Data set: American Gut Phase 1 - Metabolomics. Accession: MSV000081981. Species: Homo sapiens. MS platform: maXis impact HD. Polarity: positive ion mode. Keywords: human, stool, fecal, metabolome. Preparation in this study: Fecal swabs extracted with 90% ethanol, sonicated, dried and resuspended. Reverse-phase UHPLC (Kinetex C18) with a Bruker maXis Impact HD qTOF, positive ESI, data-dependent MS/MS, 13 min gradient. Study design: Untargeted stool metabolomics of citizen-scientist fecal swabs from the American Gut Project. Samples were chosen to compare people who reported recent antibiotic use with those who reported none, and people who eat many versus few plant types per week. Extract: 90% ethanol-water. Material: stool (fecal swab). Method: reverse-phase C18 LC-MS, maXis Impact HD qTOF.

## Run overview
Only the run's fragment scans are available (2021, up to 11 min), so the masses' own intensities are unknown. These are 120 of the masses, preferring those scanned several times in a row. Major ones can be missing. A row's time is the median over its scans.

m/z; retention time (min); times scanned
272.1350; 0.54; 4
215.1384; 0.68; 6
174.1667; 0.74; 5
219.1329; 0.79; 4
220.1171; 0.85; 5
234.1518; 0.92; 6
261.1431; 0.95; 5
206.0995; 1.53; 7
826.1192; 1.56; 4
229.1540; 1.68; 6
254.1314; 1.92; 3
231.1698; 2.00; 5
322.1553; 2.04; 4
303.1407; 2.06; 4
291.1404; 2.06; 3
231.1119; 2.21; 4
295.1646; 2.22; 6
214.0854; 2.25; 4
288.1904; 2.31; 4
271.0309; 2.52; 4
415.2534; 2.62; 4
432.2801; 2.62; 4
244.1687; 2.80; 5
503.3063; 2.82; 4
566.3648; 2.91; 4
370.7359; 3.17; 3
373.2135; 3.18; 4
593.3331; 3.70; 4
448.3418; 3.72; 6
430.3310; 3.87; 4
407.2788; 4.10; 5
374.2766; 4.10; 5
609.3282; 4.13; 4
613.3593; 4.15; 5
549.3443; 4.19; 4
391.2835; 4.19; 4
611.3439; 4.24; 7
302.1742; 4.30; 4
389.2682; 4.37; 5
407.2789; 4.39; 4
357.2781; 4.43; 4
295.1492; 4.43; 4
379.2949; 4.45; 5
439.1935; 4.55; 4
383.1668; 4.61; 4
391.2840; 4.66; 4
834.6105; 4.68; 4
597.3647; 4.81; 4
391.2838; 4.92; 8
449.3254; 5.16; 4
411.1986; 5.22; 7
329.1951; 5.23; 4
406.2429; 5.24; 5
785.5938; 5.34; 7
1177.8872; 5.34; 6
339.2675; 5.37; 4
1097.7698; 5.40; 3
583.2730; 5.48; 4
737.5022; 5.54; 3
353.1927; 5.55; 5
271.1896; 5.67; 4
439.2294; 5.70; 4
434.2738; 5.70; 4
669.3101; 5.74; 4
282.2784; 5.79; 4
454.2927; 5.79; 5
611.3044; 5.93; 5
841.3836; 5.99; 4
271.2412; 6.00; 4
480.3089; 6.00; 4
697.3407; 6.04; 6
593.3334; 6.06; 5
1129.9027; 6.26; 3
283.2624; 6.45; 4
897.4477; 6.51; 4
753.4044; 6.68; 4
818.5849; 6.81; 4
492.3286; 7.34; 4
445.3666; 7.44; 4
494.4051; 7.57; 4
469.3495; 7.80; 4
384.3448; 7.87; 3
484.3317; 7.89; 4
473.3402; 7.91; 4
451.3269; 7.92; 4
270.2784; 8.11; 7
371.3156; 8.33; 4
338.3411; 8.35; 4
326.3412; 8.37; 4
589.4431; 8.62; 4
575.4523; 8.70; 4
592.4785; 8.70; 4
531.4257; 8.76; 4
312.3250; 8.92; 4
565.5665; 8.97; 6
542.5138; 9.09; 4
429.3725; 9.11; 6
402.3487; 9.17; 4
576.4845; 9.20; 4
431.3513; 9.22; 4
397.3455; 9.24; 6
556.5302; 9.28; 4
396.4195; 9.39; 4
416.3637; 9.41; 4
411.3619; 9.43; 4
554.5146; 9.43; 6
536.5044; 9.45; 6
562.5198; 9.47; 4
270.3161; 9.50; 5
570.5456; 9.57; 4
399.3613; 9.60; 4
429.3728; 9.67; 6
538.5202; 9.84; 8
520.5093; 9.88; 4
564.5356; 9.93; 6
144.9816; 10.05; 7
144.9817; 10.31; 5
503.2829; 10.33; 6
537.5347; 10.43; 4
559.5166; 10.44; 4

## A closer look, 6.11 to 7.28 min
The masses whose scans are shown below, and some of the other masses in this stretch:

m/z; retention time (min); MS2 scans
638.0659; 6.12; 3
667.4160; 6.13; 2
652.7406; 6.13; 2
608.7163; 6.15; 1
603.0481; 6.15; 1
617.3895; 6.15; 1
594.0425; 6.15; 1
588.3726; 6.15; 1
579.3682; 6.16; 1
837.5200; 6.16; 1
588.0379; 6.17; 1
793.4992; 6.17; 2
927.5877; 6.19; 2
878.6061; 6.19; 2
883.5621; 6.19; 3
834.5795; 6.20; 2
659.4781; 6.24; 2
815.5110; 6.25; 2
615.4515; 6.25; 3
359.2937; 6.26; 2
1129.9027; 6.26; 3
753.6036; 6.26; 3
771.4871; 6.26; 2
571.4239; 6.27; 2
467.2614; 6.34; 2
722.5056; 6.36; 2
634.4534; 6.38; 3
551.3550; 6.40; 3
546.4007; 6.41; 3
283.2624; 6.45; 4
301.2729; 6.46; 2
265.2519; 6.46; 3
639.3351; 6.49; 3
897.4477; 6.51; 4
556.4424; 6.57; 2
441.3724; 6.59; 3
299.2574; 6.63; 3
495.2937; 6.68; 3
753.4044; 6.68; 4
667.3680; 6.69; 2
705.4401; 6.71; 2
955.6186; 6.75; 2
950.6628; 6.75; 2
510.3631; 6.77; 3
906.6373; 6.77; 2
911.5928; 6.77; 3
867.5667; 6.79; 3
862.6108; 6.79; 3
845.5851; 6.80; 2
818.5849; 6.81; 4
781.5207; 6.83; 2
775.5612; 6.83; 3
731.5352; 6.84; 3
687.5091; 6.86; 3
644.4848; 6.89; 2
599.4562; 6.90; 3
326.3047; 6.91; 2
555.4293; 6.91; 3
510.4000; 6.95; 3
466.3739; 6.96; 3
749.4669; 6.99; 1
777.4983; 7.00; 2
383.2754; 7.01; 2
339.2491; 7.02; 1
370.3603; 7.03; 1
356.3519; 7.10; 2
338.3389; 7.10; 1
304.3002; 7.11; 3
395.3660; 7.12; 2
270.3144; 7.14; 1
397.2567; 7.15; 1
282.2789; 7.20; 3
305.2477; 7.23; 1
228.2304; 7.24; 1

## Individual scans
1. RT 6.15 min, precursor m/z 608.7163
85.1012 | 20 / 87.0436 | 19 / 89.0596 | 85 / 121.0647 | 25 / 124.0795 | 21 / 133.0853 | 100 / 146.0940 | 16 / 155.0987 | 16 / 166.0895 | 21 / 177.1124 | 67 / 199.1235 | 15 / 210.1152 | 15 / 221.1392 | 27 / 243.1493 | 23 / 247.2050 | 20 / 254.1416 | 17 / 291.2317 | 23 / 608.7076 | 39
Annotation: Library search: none. Formula: undetermined. Fragments with one fitting formula: 89.0596 C4H9O2+, 87.0436 C4H7O2+, 85.1012 C6H13+.

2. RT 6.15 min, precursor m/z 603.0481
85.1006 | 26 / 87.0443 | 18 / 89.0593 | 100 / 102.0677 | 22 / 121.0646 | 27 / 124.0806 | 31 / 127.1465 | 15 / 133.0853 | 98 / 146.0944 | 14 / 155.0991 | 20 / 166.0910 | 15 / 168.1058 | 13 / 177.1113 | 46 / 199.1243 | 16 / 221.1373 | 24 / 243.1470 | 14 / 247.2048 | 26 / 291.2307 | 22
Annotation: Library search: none. Formula: undetermined. Fragments with one fitting formula: 127.1465 C9H19+, 89.0593 C4H9O2+, 87.0443 C4H7O2+, 85.1006 C6H13+.

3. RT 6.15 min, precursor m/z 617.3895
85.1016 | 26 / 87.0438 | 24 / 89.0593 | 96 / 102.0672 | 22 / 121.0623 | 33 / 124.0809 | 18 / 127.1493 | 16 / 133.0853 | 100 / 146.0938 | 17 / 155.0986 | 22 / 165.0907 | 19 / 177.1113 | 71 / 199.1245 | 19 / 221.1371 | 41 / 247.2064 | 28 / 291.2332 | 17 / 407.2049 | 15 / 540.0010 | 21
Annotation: Tentative composition C29H59O13+. The selected precursor is its M+2 isotope peak.

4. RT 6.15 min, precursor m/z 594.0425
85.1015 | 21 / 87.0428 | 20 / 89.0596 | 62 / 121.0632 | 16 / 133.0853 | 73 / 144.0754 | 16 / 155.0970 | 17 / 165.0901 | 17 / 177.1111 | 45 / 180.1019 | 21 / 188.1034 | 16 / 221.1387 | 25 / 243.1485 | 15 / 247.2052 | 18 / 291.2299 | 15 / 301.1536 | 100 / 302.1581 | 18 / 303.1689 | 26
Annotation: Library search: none. Formula: undetermined. Fragments with one fitting formula: 89.0596 C4H9O2+, 87.0428 C4H7O2+, 85.1015 C6H13+.

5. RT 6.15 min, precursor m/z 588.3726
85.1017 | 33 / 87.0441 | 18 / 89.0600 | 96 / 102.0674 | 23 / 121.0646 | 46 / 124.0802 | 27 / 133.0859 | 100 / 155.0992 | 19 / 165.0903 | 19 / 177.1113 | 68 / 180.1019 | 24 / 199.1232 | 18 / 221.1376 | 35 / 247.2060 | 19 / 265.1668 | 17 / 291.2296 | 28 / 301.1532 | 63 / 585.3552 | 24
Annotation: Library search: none. Formula: undetermined. Fragments with one fitting formula: 89.0600 C4H9O2+, 87.0441 C4H7O2+, 85.1017 C6H13+.

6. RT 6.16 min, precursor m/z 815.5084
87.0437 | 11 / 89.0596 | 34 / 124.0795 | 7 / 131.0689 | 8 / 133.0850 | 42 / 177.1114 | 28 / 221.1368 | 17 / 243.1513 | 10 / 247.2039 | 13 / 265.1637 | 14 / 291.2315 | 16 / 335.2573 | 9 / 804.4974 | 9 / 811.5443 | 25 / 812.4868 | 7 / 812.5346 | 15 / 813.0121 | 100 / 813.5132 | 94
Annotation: Tentative composition C41H76NaO14+. This ion alone may not settle the call.

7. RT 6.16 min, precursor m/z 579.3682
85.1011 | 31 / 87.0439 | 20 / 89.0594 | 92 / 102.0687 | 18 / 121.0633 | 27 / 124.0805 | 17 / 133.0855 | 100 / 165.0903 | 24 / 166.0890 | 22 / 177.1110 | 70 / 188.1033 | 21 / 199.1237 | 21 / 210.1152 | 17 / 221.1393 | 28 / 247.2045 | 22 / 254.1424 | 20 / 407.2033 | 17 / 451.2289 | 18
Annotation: Tentative composition C28H58KO9+. The selected precursor is its M+2 isotope peak.

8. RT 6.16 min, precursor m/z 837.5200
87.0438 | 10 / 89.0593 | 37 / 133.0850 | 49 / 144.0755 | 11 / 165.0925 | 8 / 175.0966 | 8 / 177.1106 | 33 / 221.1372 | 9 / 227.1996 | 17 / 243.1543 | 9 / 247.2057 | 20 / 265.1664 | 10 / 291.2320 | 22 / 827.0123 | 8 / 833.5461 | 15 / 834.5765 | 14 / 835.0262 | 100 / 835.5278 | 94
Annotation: Tentative composition C48H78KO9+. This ion alone may not settle the call.

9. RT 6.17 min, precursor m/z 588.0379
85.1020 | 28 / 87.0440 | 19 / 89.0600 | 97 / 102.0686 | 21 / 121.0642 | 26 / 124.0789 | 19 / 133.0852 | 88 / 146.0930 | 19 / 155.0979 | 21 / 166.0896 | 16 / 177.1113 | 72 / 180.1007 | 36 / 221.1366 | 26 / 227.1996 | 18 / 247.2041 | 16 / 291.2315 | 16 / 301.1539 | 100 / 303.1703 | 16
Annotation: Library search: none. Formula: undetermined. Fragments with one fitting formula: 89.0600 C4H9O2+, 87.0440 C4H7O2+, 85.1020 C6H13+.

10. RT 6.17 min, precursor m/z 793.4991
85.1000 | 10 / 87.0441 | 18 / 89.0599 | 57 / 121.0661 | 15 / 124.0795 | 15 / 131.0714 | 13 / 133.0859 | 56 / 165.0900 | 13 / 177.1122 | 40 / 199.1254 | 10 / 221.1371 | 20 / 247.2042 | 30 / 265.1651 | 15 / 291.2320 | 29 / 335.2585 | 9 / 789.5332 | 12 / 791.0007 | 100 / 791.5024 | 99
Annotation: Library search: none. Formula: undetermined. Fragments with one fitting formula: 89.0599 C4H9O2+, 87.0441 C4H7O2+, 85.1000 C6H13+.

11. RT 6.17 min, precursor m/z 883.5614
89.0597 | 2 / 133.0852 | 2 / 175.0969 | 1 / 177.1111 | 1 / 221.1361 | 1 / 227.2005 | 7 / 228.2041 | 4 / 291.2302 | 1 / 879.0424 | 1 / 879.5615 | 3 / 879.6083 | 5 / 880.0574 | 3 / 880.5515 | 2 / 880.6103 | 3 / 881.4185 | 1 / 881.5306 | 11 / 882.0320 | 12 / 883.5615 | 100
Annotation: Tentative composition C42H84NaO17+.

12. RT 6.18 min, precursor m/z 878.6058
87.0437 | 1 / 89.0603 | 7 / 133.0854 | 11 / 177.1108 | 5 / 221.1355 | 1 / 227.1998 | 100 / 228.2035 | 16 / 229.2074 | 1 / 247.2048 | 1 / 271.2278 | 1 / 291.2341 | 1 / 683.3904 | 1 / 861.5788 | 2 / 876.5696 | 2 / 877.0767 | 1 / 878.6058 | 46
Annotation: [M+NH4]+ of C42H84O17; probably CCCCCCCCCCCC(=O)OCCOCCOCCOCCOCCOCCOCCOCCOCCOCCOCCOCCOCCOCCOCCO or a near isomer.
Assigned peaks:
  878.6058 C42H88NO17+ (precursor)
  227.1998 C14H27O2+
  177.1108 C8H17O4+
  133.0854 C6H13O3+
  89.0603 C4H9O2+

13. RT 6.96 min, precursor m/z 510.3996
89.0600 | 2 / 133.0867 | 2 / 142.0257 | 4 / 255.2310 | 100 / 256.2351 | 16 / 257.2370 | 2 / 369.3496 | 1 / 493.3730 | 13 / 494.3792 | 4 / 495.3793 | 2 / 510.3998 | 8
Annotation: [M+NH4]+ of C26H52O8; a weak lead is CCCCCCCCCCCCCC(=O)OCCOCCOCCOCCOCCOCCO or something close to it.
Assigned peaks:
  510.3998 C26H56NO8+ (precursor)
  493.3730 C26H53O8+ (loss of NH3)
  255.2310 C16H31O2+

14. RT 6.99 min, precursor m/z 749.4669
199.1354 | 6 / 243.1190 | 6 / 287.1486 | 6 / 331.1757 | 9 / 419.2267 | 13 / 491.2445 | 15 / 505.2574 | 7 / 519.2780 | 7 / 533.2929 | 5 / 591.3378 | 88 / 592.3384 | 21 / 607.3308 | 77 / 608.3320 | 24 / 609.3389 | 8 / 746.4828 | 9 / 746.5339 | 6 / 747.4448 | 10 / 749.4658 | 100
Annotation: Tentative composition C36H70NaO14+.
Assigned peaks:
  749.4658 C36H70NaO14+ (precursor)
  609.3389 C27H54NaO13+
  607.3308 C27H52NaO13+
  591.3378 C27H52NaO12+
  533.2929 C24H46NaO11+
  519.2780 C23H44NaO11+
  505.2574 C22H42NaO11+
  491.2445 C21H40NaO11+
  331.1757 C16H27O7+
  287.1486 C14H23O6+
  243.1190 C10H20NaO5+

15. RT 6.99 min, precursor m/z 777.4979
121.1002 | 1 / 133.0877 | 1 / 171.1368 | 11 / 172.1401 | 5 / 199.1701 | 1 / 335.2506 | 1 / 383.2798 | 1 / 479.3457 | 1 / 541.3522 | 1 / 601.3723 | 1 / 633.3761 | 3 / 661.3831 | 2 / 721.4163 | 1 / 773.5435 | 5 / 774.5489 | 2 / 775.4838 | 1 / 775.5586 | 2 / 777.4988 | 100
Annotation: Tentative composition C38H74NaO14+.
Assigned peaks:
  777.4988 C38H74NaO14+ (precursor)
  633.3761 C30H58NaO12+
  601.3723 C28H57O13+
  541.3522 C26H53O11+
  383.2798 C22H39O5+
  199.1701 C12H23O2+
  171.1368 C10H19O2+
  121.1002 C9H13+

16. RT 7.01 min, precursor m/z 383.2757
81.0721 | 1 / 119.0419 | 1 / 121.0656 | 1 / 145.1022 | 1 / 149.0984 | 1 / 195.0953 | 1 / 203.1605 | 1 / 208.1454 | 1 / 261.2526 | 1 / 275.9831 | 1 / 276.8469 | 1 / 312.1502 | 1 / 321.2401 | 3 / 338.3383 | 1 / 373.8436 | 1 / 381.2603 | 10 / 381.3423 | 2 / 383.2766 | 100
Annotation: Tentative composition C22H39O5+. This scan alone may not settle the call.

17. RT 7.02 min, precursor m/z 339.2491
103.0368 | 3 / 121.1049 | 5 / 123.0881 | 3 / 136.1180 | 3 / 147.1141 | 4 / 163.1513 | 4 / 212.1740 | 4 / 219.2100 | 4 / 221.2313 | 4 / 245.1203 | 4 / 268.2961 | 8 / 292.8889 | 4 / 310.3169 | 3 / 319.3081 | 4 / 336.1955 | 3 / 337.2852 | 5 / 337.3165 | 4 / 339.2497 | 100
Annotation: Tentative composition C18H36NaO4+. This scan alone may not settle the call.

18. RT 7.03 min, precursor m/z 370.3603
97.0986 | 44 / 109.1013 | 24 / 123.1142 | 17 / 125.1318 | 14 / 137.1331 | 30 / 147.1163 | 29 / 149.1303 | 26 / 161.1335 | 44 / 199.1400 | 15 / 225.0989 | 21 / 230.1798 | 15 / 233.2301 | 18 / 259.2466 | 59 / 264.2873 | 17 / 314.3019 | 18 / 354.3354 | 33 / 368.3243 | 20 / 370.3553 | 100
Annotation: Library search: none. Formula: undetermined. Fragments with one fitting formula: 137.1331 C10H17+, 125.1318 C9H17+, 109.1013 C8H13+.

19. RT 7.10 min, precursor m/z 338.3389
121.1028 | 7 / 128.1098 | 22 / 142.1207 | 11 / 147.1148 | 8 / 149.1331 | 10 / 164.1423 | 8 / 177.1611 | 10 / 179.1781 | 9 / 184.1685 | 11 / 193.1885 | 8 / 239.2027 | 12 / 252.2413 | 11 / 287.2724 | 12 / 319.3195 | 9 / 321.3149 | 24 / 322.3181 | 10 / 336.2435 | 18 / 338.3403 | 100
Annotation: Ion formula C22H44NO+; adduct and structure open. This scan alone may not settle the call.

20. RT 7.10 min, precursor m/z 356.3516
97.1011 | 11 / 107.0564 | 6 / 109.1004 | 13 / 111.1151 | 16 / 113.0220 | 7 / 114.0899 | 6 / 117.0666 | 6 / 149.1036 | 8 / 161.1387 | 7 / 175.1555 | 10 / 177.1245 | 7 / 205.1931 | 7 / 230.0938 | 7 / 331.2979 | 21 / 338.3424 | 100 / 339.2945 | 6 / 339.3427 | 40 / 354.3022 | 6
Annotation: Likely formula C22H45NO2 ([M+H]+, ion C22H46NO2+).
Assigned peaks:
  338.3424 C22H44NO+ (loss of H2O)
  114.0899 C6H12NO+
  111.1151 C8H15+
  109.1004 C8H13+
  97.1011 C7H13+

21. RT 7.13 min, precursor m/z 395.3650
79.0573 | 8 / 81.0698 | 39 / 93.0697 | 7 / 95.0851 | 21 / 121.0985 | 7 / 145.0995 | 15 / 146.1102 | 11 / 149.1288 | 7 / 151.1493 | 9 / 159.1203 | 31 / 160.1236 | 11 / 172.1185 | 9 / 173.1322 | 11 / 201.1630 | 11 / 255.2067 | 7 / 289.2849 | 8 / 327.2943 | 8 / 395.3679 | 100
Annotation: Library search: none. Formula: undetermined. Fragments with one fitting formula: 173.1322 C13H17+, 93.0697 C7H9+, 81.0698 C6H9+.

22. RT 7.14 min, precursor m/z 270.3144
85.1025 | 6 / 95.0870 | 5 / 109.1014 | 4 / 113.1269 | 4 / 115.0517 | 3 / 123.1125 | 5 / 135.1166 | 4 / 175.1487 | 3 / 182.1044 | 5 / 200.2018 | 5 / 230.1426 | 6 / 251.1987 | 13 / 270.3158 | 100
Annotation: Tentative composition C18H40N+. This scan alone may not settle the call.

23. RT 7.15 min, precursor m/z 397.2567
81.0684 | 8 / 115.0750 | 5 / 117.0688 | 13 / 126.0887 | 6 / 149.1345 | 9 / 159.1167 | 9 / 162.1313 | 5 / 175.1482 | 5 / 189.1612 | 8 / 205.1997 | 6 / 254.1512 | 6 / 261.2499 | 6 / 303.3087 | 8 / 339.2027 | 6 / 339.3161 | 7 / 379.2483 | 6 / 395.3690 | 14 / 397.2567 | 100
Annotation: Tentative composition C20H38NaO6+. This ion alone may not settle the call.

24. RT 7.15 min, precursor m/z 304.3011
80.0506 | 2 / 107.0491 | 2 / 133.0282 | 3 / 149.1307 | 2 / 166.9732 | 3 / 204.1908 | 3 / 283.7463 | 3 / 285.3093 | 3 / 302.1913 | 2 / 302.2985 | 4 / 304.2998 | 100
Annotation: Ion formula C21H38N+; adduct and structure open. This scan alone may not settle the call.

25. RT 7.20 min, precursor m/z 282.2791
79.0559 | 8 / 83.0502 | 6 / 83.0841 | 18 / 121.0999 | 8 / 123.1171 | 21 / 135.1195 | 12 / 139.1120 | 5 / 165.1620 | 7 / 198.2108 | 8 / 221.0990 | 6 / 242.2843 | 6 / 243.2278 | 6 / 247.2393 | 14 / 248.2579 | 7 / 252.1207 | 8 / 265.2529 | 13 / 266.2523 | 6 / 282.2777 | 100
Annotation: Ion formula C18H36NO+; adduct and structure open.

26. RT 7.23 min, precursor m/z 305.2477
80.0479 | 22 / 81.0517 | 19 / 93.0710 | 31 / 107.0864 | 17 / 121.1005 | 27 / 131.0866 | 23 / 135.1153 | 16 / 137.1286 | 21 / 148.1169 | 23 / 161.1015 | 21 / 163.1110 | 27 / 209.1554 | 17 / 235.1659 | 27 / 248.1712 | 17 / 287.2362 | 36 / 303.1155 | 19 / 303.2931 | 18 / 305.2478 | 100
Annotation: Ion formula C20H33O2+; adduct and structure open.

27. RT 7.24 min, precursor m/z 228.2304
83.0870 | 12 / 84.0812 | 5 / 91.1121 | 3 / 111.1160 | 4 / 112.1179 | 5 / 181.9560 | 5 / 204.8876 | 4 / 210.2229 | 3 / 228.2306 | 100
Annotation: Tentative composition C14H30NO+. This scan alone may not settle the call.

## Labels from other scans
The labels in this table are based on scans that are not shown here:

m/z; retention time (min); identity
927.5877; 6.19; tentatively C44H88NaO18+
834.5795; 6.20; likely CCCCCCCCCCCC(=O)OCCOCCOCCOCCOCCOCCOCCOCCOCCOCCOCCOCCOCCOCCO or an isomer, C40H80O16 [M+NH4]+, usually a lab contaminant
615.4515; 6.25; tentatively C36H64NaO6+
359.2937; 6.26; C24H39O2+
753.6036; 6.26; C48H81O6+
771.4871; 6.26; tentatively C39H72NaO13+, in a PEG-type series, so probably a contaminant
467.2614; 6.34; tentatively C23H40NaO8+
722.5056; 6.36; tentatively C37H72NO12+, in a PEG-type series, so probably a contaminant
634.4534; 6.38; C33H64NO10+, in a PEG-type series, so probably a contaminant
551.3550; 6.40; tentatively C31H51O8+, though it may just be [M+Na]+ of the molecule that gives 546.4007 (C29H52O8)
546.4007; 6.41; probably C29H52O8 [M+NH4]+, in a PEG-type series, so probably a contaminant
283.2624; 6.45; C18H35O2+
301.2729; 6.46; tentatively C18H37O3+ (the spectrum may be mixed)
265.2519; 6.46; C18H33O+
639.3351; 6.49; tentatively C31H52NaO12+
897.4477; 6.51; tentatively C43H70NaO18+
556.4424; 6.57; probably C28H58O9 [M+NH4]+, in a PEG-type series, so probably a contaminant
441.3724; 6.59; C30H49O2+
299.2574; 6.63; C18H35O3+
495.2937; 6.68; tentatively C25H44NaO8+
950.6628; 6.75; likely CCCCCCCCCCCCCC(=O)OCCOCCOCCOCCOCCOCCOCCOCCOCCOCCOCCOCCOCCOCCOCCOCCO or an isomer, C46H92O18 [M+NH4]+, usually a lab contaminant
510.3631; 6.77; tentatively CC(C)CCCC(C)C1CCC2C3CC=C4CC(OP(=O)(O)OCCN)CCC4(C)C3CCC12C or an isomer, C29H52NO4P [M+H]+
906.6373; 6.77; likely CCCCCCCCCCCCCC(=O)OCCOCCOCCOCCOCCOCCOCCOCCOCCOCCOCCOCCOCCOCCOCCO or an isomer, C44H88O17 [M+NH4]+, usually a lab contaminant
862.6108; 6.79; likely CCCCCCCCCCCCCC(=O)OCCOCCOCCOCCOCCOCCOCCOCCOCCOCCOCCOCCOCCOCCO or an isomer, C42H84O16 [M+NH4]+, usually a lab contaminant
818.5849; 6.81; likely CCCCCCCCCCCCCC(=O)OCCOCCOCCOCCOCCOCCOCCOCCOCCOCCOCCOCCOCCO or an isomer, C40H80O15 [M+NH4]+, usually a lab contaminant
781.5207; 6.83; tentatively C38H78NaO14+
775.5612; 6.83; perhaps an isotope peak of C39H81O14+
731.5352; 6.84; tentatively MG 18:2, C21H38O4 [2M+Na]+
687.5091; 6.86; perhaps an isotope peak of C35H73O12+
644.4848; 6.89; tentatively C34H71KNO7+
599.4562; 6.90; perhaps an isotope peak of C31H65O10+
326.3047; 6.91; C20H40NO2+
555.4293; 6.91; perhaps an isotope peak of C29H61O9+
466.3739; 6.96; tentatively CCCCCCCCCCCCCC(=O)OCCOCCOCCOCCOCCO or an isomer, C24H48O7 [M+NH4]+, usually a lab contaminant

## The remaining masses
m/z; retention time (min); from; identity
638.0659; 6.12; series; likely an ethoxylated polymer, one of a series 44.026 Da apart in neutral mass
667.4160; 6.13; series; likely an ethoxylated polymer, one of a series 44.026 Da apart in neutral mass
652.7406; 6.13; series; likely an ethoxylated polymer, one of a series 44.026 Da apart in neutral mass
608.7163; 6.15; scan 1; not assigned
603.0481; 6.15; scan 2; not assigned
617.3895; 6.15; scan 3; perhaps an isotope peak of C29H59O13+
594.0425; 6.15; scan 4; not assigned
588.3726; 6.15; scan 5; not assigned
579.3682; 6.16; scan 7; perhaps an isotope peak of C28H58KO9+
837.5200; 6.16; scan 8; tentatively C48H78KO9+, in a PEG-type series, so probably a contaminant
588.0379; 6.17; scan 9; not assigned
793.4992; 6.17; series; likely an ethoxylated polymer, one of a series 44.026 Da apart in neutral mass
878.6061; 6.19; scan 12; likely CCCCCCCCCCCC(=O)OCCOCCOCCOCCOCCOCCOCCOCCOCCOCCOCCOCCOCCOCCOCCO or an isomer, C42H84O17 [M+NH4]+, usually a lab contaminant
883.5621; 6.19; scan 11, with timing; probably [M+Na]+ of the molecule that gives 878.6061 (C42H84O17), usually a lab contaminant
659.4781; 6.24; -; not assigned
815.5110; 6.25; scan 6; tentatively C41H76NaO14+, in a PEG-type series, so probably a contaminant
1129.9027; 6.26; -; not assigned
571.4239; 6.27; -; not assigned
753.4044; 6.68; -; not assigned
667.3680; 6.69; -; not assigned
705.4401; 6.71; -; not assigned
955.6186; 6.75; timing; probably [M+Na]+ of the molecule that gives 950.6628 (C46H92O18), usually a lab contaminant
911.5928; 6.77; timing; probably [M+Na]+ of the molecule that gives 906.6373 (C44H88O17), usually a lab contaminant
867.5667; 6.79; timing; probably [M+Na]+ of the molecule that gives 862.6108 (C42H84O16), usually a lab contaminant
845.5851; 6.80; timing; probably [M+H]+ of the molecule that gives 862.6108 (C42H84O16), usually a lab contaminant
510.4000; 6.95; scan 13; tentatively CCCCCCCCCCCCCC(=O)OCCOCCOCCOCCOCCOCCO or an isomer, C26H52O8 [M+NH4]+, usually a lab contaminant
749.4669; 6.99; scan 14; tentatively C36H70NaO14+
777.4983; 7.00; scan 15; tentatively C38H74NaO14+
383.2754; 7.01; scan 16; tentatively C22H39O5+
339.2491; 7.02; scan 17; tentatively C18H36NaO4+
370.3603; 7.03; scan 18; not assigned
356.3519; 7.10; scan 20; probably C22H45NO2 [M+H]+
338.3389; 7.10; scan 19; probably C22H44NO+
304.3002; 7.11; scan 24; probably C21H38N+
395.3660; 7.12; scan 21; not assigned
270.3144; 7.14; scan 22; tentatively C18H40N+
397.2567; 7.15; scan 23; tentatively C20H38NaO6+
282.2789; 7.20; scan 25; probably C18H36NO+
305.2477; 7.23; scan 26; probably C20H33O2+
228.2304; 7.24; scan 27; tentatively C14H30NO+

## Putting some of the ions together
- At 6.19 min, 2 masses probably come from one molecule, likely CCCCCCCCCCCC(=O)OCCOCCOCCOCCOCCOCCOCCOCCOCCOCCOCCOCCOCCOCCOCCO or an isomer (C42H84O17), usually a lab contaminant: 878.6061 [M+NH4]+ and 883.5621 [M+Na]+.
- At 6.75 min, 2 masses probably come from one molecule, likely CCCCCCCCCCCCCC(=O)OCCOCCOCCOCCOCCOCCOCCOCCOCCOCCOCCOCCOCCOCCOCCOCCO or an isomer (C46H92O18), usually a lab contaminant: 950.6628 [M+NH4]+ and 955.6186 [M+Na]+.
- At 6.77 min, 2 masses probably come from one molecule, likely CCCCCCCCCCCCCC(=O)OCCOCCOCCOCCOCCOCCOCCOCCOCCOCCOCCOCCOCCOCCOCCO or an isomer (C44H88O17), usually a lab contaminant: 906.6373 [M+NH4]+ and 911.5928 [M+Na]+.
- At 6.79 min, 3 masses probably come from one molecule, likely CCCCCCCCCCCCCC(=O)OCCOCCOCCOCCOCCOCCOCCOCCOCCOCCOCCOCCOCCOCCO or an isomer (C42H84O16), usually a lab contaminant: 862.6108 [M+NH4]+, 845.5851 [M+H]+ and 867.5667 [M+Na]+.